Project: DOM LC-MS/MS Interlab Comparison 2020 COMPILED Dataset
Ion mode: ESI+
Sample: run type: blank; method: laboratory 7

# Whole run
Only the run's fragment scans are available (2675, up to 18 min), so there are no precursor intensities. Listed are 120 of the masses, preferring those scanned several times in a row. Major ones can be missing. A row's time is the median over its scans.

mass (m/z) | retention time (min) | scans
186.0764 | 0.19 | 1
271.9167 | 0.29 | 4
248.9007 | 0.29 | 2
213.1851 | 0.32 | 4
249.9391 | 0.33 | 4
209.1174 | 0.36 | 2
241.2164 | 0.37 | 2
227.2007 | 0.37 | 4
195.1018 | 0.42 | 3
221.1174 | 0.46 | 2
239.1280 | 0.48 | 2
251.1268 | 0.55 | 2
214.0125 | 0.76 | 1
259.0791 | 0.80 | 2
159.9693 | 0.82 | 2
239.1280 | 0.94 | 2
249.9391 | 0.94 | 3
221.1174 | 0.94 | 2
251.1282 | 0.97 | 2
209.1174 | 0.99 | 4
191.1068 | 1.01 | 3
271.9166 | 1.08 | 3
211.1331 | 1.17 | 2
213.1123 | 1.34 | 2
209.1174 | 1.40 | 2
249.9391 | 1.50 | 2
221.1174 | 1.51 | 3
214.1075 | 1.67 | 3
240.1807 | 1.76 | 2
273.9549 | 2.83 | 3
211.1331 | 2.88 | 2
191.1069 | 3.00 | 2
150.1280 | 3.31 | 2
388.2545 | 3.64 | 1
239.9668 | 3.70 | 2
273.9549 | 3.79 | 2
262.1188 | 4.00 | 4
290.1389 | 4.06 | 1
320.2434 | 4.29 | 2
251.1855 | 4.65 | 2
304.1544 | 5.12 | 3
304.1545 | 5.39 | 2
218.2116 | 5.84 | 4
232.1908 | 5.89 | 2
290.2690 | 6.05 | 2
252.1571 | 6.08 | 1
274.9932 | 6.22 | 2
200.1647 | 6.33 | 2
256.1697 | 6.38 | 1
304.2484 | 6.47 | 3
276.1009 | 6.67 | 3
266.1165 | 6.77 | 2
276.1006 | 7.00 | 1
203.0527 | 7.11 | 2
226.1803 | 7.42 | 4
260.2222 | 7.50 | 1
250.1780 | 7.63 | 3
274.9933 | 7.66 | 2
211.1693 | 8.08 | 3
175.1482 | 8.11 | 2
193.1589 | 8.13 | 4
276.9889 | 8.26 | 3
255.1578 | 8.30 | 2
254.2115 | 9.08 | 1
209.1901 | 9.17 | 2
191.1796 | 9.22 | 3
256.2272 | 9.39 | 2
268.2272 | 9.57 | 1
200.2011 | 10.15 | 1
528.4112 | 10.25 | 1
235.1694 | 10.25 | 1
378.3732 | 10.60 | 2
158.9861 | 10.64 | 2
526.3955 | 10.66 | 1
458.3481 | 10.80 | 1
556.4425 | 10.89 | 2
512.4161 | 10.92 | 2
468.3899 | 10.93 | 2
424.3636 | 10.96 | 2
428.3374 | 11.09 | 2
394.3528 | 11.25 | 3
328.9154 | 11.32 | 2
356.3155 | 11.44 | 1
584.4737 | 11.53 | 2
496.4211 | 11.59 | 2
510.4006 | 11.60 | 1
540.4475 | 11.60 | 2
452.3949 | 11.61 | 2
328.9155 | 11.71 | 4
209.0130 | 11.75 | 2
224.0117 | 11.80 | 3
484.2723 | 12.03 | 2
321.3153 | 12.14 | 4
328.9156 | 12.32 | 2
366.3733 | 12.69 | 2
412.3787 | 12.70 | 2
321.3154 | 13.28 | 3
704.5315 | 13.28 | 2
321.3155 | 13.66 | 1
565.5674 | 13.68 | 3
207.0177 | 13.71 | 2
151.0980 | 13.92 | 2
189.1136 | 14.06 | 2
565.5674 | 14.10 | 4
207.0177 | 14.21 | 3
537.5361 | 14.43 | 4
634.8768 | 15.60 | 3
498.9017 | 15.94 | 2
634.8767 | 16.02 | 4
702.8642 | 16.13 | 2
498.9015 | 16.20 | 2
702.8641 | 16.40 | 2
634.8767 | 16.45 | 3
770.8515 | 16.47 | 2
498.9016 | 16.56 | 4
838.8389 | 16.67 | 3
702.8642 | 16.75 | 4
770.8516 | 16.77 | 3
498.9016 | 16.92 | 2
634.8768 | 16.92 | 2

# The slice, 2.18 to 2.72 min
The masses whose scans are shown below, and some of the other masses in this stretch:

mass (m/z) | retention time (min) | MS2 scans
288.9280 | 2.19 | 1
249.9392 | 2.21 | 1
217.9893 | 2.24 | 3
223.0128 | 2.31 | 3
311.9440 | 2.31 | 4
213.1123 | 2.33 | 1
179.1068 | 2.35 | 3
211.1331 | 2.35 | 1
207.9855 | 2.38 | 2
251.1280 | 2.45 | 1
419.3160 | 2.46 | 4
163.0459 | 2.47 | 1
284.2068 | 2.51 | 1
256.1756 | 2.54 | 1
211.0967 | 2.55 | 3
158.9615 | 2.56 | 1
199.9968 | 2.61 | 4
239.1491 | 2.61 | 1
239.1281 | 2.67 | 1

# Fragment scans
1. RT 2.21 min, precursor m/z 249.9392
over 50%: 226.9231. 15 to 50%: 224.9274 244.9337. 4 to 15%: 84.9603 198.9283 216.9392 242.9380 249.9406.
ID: Likely inorganic or metal-containing ion.

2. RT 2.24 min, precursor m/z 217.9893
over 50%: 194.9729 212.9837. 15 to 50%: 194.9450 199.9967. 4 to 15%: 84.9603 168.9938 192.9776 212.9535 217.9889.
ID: Likely inorganic or metal-containing ion.

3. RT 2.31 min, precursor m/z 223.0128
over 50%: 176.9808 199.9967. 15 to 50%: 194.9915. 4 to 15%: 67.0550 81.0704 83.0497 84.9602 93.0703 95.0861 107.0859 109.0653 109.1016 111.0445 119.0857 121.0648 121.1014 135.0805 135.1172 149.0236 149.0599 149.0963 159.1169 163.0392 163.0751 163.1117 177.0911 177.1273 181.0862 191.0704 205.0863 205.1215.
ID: Formula: undetermined. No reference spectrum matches.

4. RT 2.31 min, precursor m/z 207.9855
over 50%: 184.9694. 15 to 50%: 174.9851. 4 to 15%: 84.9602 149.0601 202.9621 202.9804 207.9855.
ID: Likely inorganic or metal-containing ion.

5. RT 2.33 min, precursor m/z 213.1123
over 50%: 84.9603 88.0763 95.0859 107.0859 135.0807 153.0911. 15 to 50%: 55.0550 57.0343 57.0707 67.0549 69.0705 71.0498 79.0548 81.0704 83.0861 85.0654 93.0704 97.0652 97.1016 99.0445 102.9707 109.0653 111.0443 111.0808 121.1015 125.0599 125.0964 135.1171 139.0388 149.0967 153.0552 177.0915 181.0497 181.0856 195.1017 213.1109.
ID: Ion C11H17O4+, likely [M+H]+ of C11H16O4; structure open.
Assigned peaks:
- m/z 55.0550 C4H7+
- m/z 57.0343 C3H5O+
- m/z 57.0707 C4H9+
- m/z 67.0549 C5H7+
- m/z 69.0705 C5H9+
- m/z 71.0498 C4H7O+
- m/z 79.0548 C6H7+
- m/z 81.0704 C6H9+
- m/z 83.0861 C6H11+
- m/z 85.0654 C5H9O+
- m/z 93.0704 C7H9+
- m/z 95.0859 C7H11+
- m/z 97.0652 C6H9O+
- m/z 97.1016 C7H13+
- m/z 99.0445 C5H7O2+
- m/z 107.0859 C8H11+
- m/z 109.0653 C7H9O+
- m/z 111.0443 C6H7O2+
- m/z 111.0808 C7H11O+
- m/z 121.1015 C9H13+ loss of C2H4O4
- m/z 125.0599 C7H9O2+ loss of C4H8O2
- m/z 125.0964 C8H13O+ loss of C3H4O3
- m/z 135.0807 C9H11O+ loss of C2H6O3
- m/z 135.1171 C10H15+ loss of CH2O4
- m/z 139.0388 C7H7O3+ loss of C4H10O
- m/z 149.0967 C10H13O+ loss of CH2O2 + H2O
- m/z 153.0552 C8H9O3+ loss of C3H8O
- m/z 153.0911 C9H13O2+ loss of C2H4O2
- m/z 177.0915 C11H13O2+ loss of 2 H2O
- m/z 181.0856 C10H13O3+ loss of CH4O
- m/z 195.1017 C11H15O3+ loss of H2O
- m/z 213.1109 C11H17O4+ (precursor)

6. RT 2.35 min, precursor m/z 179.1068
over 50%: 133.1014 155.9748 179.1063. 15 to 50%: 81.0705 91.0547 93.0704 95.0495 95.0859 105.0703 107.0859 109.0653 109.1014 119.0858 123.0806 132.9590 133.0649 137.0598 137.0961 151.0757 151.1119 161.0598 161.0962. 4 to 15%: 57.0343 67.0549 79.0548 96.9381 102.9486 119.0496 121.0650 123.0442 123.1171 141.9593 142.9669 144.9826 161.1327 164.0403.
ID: Ion formula C11H15O2+; adduct and structure open.
Assigned peaks:
- m/z 57.0343 C3H5O+
- m/z 67.0549 C5H7+
- m/z 79.0548 C6H7+
- m/z 81.0705 C6H9+ loss of C5H6O2
- m/z 91.0547 C7H7+ loss of C4H8O2
- m/z 93.0704 C7H9+ loss of C4H6O2
- m/z 95.0495 C6H7O+ loss of C5H8O
- m/z 95.0859 C7H11+ loss of C4H4O2
- m/z 105.0703 C8H9+ loss of C3H6O2
- m/z 107.0859 C8H11+ loss of C3H4O2
- m/z 109.0653 C7H9O+ loss of C4H6O
- m/z 109.1014 C8H13+ loss of C3H2O2
- m/z 119.0496 C8H7O+ loss of C3H8O
- m/z 119.0858 C9H11+ loss of C2H4O2
- m/z 121.0650 C8H9O+ loss of C3H6O
- m/z 123.0442 C7H7O2+ loss of C4H8
- m/z 123.0806 C8H11O+ loss of C3H4O
- m/z 123.1171 C9H15+ loss of C2O2
- m/z 133.0649 C9H9O+ loss of C2H6O
- m/z 133.1014 C10H13+ loss of CH2O2
- m/z 137.0598 C8H9O2+ loss of C3H6
- m/z 137.0961 C9H13O+ loss of C2H2O
- m/z 151.0757 C9H11O2+ loss of C2H4
- m/z 151.1119 C10H15O+ loss of CO
- m/z 161.0962 C11H13O+ loss of H2O
- m/z 179.1063 C11H15O2+ (precursor)

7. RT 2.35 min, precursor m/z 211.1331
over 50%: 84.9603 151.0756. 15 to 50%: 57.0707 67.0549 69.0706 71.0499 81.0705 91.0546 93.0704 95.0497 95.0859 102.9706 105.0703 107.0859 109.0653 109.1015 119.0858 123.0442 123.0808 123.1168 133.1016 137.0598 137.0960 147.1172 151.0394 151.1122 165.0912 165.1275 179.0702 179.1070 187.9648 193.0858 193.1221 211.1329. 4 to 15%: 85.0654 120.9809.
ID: Ion C12H19O3+, likely [M+H]+ of C12H18O3; structure open.
Assigned peaks:
- m/z 57.0707 C4H9+
- m/z 67.0549 C5H7+
- m/z 69.0706 C5H9+
- m/z 71.0499 C4H7O+
- m/z 81.0705 C6H9+
- m/z 85.0654 C5H9O+
- m/z 91.0546 C7H7+
- m/z 93.0704 C7H9+
- m/z 95.0497 C6H7O+
- m/z 95.0859 C7H11+
- m/z 105.0703 C8H9+
- m/z 107.0859 C8H11+
- m/z 109.0653 C7H9O+
- m/z 109.1015 C8H13+
- m/z 119.0858 C9H11+ loss of C3H8O3
- m/z 123.0442 C7H7O2+ loss of C5H12O
- m/z 123.0808 C8H11O+ loss of C4H8O2
- m/z 123.1168 C9H15+ loss of C3H4O3
- m/z 133.1016 C10H13+ loss of C2H6O3
- m/z 137.0598 C8H9O2+ loss of C4H10O
- m/z 137.0960 C9H13O+ loss of C3H6O2
- m/z 147.1172 C11H15+ loss of CH2O2 + H2O
- m/z 151.0756 C9H11O2+ loss of C3H8O
- m/z 151.1122 C10H15O+ loss of C2H4O2
- m/z 165.0912 C10H13O2+ loss of C2H6O
- m/z 165.1275 C11H17O+ loss of CH2O2
- m/z 179.1070 C11H15O2+ loss of CH4O
- m/z 193.1221 C12H17O2+ loss of H2O
- m/z 211.1329 C12H19O3+ (precursor)

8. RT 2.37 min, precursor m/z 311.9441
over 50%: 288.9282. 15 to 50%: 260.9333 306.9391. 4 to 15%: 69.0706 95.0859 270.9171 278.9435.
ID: Likely inorganic or metal-containing ion.

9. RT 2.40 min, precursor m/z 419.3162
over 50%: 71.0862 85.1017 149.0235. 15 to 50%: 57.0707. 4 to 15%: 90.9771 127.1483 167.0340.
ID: Ion C26H43O4+, likely [M+H]+ of C26H42O4; structure open.
Assigned peaks:
- m/z 57.0707 C4H9+
- m/z 71.0862 C5H11+
- m/z 85.1017 C6H13+
- m/z 127.1483 C9H19+
- m/z 149.0235 C8H5O3+
- m/z 167.0340 C8H7O4+

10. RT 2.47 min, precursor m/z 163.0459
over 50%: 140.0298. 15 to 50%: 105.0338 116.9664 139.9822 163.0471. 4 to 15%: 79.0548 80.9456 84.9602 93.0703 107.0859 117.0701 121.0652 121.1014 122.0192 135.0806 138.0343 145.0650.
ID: Fragments with one fitting formula: 117.0701 C9H9+. Formula: undetermined. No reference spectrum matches.

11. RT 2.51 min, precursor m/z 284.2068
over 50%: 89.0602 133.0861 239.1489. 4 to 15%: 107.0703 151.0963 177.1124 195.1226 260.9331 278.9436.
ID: [M+NH4]+ of C12H26O6; best candidate, uncertain: 3,6,9,12,15-Pentaoxaheptadecan-1-ol, CCOCCOCCOCCOCCOCCO.
Assigned peaks:
- m/z 89.0602 C4H9O2+
- m/z 107.0703 C4H11O3+
- m/z 133.0861 C6H13O3+
- m/z 151.0963 C6H15O4+
- m/z 195.1226 C8H19O5+ loss of C4H11NO
- m/z 239.1489 C10H23O6+ loss of C2H7N
Chance of each structure for C12H26O6 [M+NH4]+:
- 3,6,9,12,15-Pentaoxaheptadecan-1-ol, CCOCCOCCOCCOCCOCCO 55%
- not listed 45%

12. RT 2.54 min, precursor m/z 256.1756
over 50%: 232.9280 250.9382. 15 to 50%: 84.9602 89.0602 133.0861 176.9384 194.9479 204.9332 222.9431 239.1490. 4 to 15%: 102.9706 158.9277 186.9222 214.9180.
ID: Ion formula C10H26NO6+; adduct and structure open. Some main peaks are unassigned, so the spectrum may be mixed.

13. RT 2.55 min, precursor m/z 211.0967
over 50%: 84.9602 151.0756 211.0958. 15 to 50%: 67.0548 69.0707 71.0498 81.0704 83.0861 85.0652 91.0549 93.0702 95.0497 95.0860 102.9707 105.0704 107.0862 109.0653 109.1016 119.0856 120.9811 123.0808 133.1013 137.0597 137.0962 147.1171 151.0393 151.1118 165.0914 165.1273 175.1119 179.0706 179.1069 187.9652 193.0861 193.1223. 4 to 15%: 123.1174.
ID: Ion C11H15O4+, likely [M+H]+ of C11H14O4; structure open.
Assigned peaks:
- m/z 67.0548 C5H7+
- m/z 69.0707 C5H9+
- m/z 71.0498 C4H7O+
- m/z 81.0704 C6H9+
- m/z 83.0861 C6H11+
- m/z 85.0652 C5H9O+
- m/z 91.0549 C7H7+
- m/z 93.0702 C7H9+
- m/z 95.0497 C6H7O+
- m/z 95.0860 C7H11+
- m/z 105.0704 C8H9+
- m/z 107.0862 C8H11+
- m/z 109.0653 C7H9O+
- m/z 109.1016 C8H13+
- m/z 119.0856 C9H11+ loss of C2H4O4
- m/z 123.0808 C8H11O+ loss of C3H4O3
- m/z 123.1174 C9H15+ loss of C2O4
- m/z 133.1013 C10H13+ loss of CH2O4
- m/z 137.0597 C8H9O2+ loss of C3H6O2
- m/z 137.0962 C9H13O+ loss of C2H2O3
- m/z 151.0393 C8H7O3+ loss of C3H8O
- m/z 151.0756 C9H11O2+ loss of C2H4O2
- m/z 165.0914 C10H13O2+ loss of CH2O2
- m/z 179.0706 C10H11O3+ loss of CH4O
- m/z 193.0861 C11H13O3+ loss of H2O
- m/z 211.0958 C11H15O4+ (precursor)

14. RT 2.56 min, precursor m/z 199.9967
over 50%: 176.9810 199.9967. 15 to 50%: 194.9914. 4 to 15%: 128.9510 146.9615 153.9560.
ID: Likely inorganic or metal-containing ion.

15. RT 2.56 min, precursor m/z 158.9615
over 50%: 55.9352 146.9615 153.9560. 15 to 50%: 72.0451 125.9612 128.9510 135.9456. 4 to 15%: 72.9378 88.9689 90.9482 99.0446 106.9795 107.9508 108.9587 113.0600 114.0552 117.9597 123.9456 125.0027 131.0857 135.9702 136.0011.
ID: Likely salt cluster ion.

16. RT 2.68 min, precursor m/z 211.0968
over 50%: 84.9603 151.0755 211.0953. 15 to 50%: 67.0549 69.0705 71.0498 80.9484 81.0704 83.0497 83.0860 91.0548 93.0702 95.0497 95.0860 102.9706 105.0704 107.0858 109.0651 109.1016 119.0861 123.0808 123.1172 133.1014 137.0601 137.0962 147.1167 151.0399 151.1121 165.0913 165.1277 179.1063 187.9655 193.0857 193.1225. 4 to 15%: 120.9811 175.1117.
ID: Precursor loses H2O to 193.0857, CH2O2 to 165.0913, C2H4O2 to 151.0755, C2H2O3 to 137.0962. Fragments with one fitting formula: 151.1121 C10H15O+, 137.0962 C9H13O+, 137.0601 C8H9O2+, 133.1014 C10H13+, 123.1172 C9H15+, 123.0808 C8H11O+, 119.0861 C9H11+, 109.1016 C8H13+, 109.0651 C7H9O+, 107.0858 C8H11+, 105.0704 C8H9+, 95.0860 C7H11+, 95.0497 C6H7O+, 93.0702 C7H9+, 91.0548 C7H7+, 83.0860 C6H11+, 83.0497 C5H7O+, 81.0704 C6H9+, 71.0498 C4H7O+, 69.0705 C5H9+. Formula: undetermined. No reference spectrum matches.

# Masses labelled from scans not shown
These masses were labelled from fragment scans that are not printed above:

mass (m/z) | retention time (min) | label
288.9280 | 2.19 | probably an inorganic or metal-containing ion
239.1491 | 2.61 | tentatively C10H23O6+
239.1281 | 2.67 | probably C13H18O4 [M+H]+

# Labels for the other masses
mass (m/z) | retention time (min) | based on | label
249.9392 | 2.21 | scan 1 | probably an inorganic or metal-containing ion
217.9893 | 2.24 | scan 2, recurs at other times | probably an inorganic or metal-containing ion (perhaps background, or a peak's tail)
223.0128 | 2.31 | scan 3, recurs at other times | not assigned (perhaps background, or a peak's tail)
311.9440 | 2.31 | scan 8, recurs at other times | probably an inorganic or metal-containing ion (perhaps background, or a peak's tail)
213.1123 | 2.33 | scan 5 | probably C11H16O4 [M+H]+
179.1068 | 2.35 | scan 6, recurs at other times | C11H15O2+ (perhaps background, or a peak's tail)
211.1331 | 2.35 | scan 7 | probably C12H18O3 [M+H]+
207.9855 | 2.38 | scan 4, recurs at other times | probably an inorganic or metal-containing ion (perhaps background, or a peak's tail)
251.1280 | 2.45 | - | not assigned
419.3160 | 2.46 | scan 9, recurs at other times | probably C26H42O4 [M+H]+ (perhaps background, or a peak's tail)
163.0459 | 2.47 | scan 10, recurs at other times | not assigned (perhaps background, or a peak's tail)
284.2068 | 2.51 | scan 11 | tentatively 3,6,9,12,15-Pentaoxaheptadecan-1-ol, C12H26O6 [M+NH4]+, usually a lab contaminant
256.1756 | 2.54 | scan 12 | probably C10H26NO6+ (the spectrum may be mixed), in a PEG-type series, so probably a contaminant
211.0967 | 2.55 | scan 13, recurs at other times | probably C11H14O4 [M+H]+ (perhaps background, or a peak's tail)
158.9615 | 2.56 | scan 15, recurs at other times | probably a salt cluster ion (perhaps background, or a peak's tail)
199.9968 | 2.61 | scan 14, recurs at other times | probably an inorganic or metal-containing ion (perhaps background, or a peak's tail)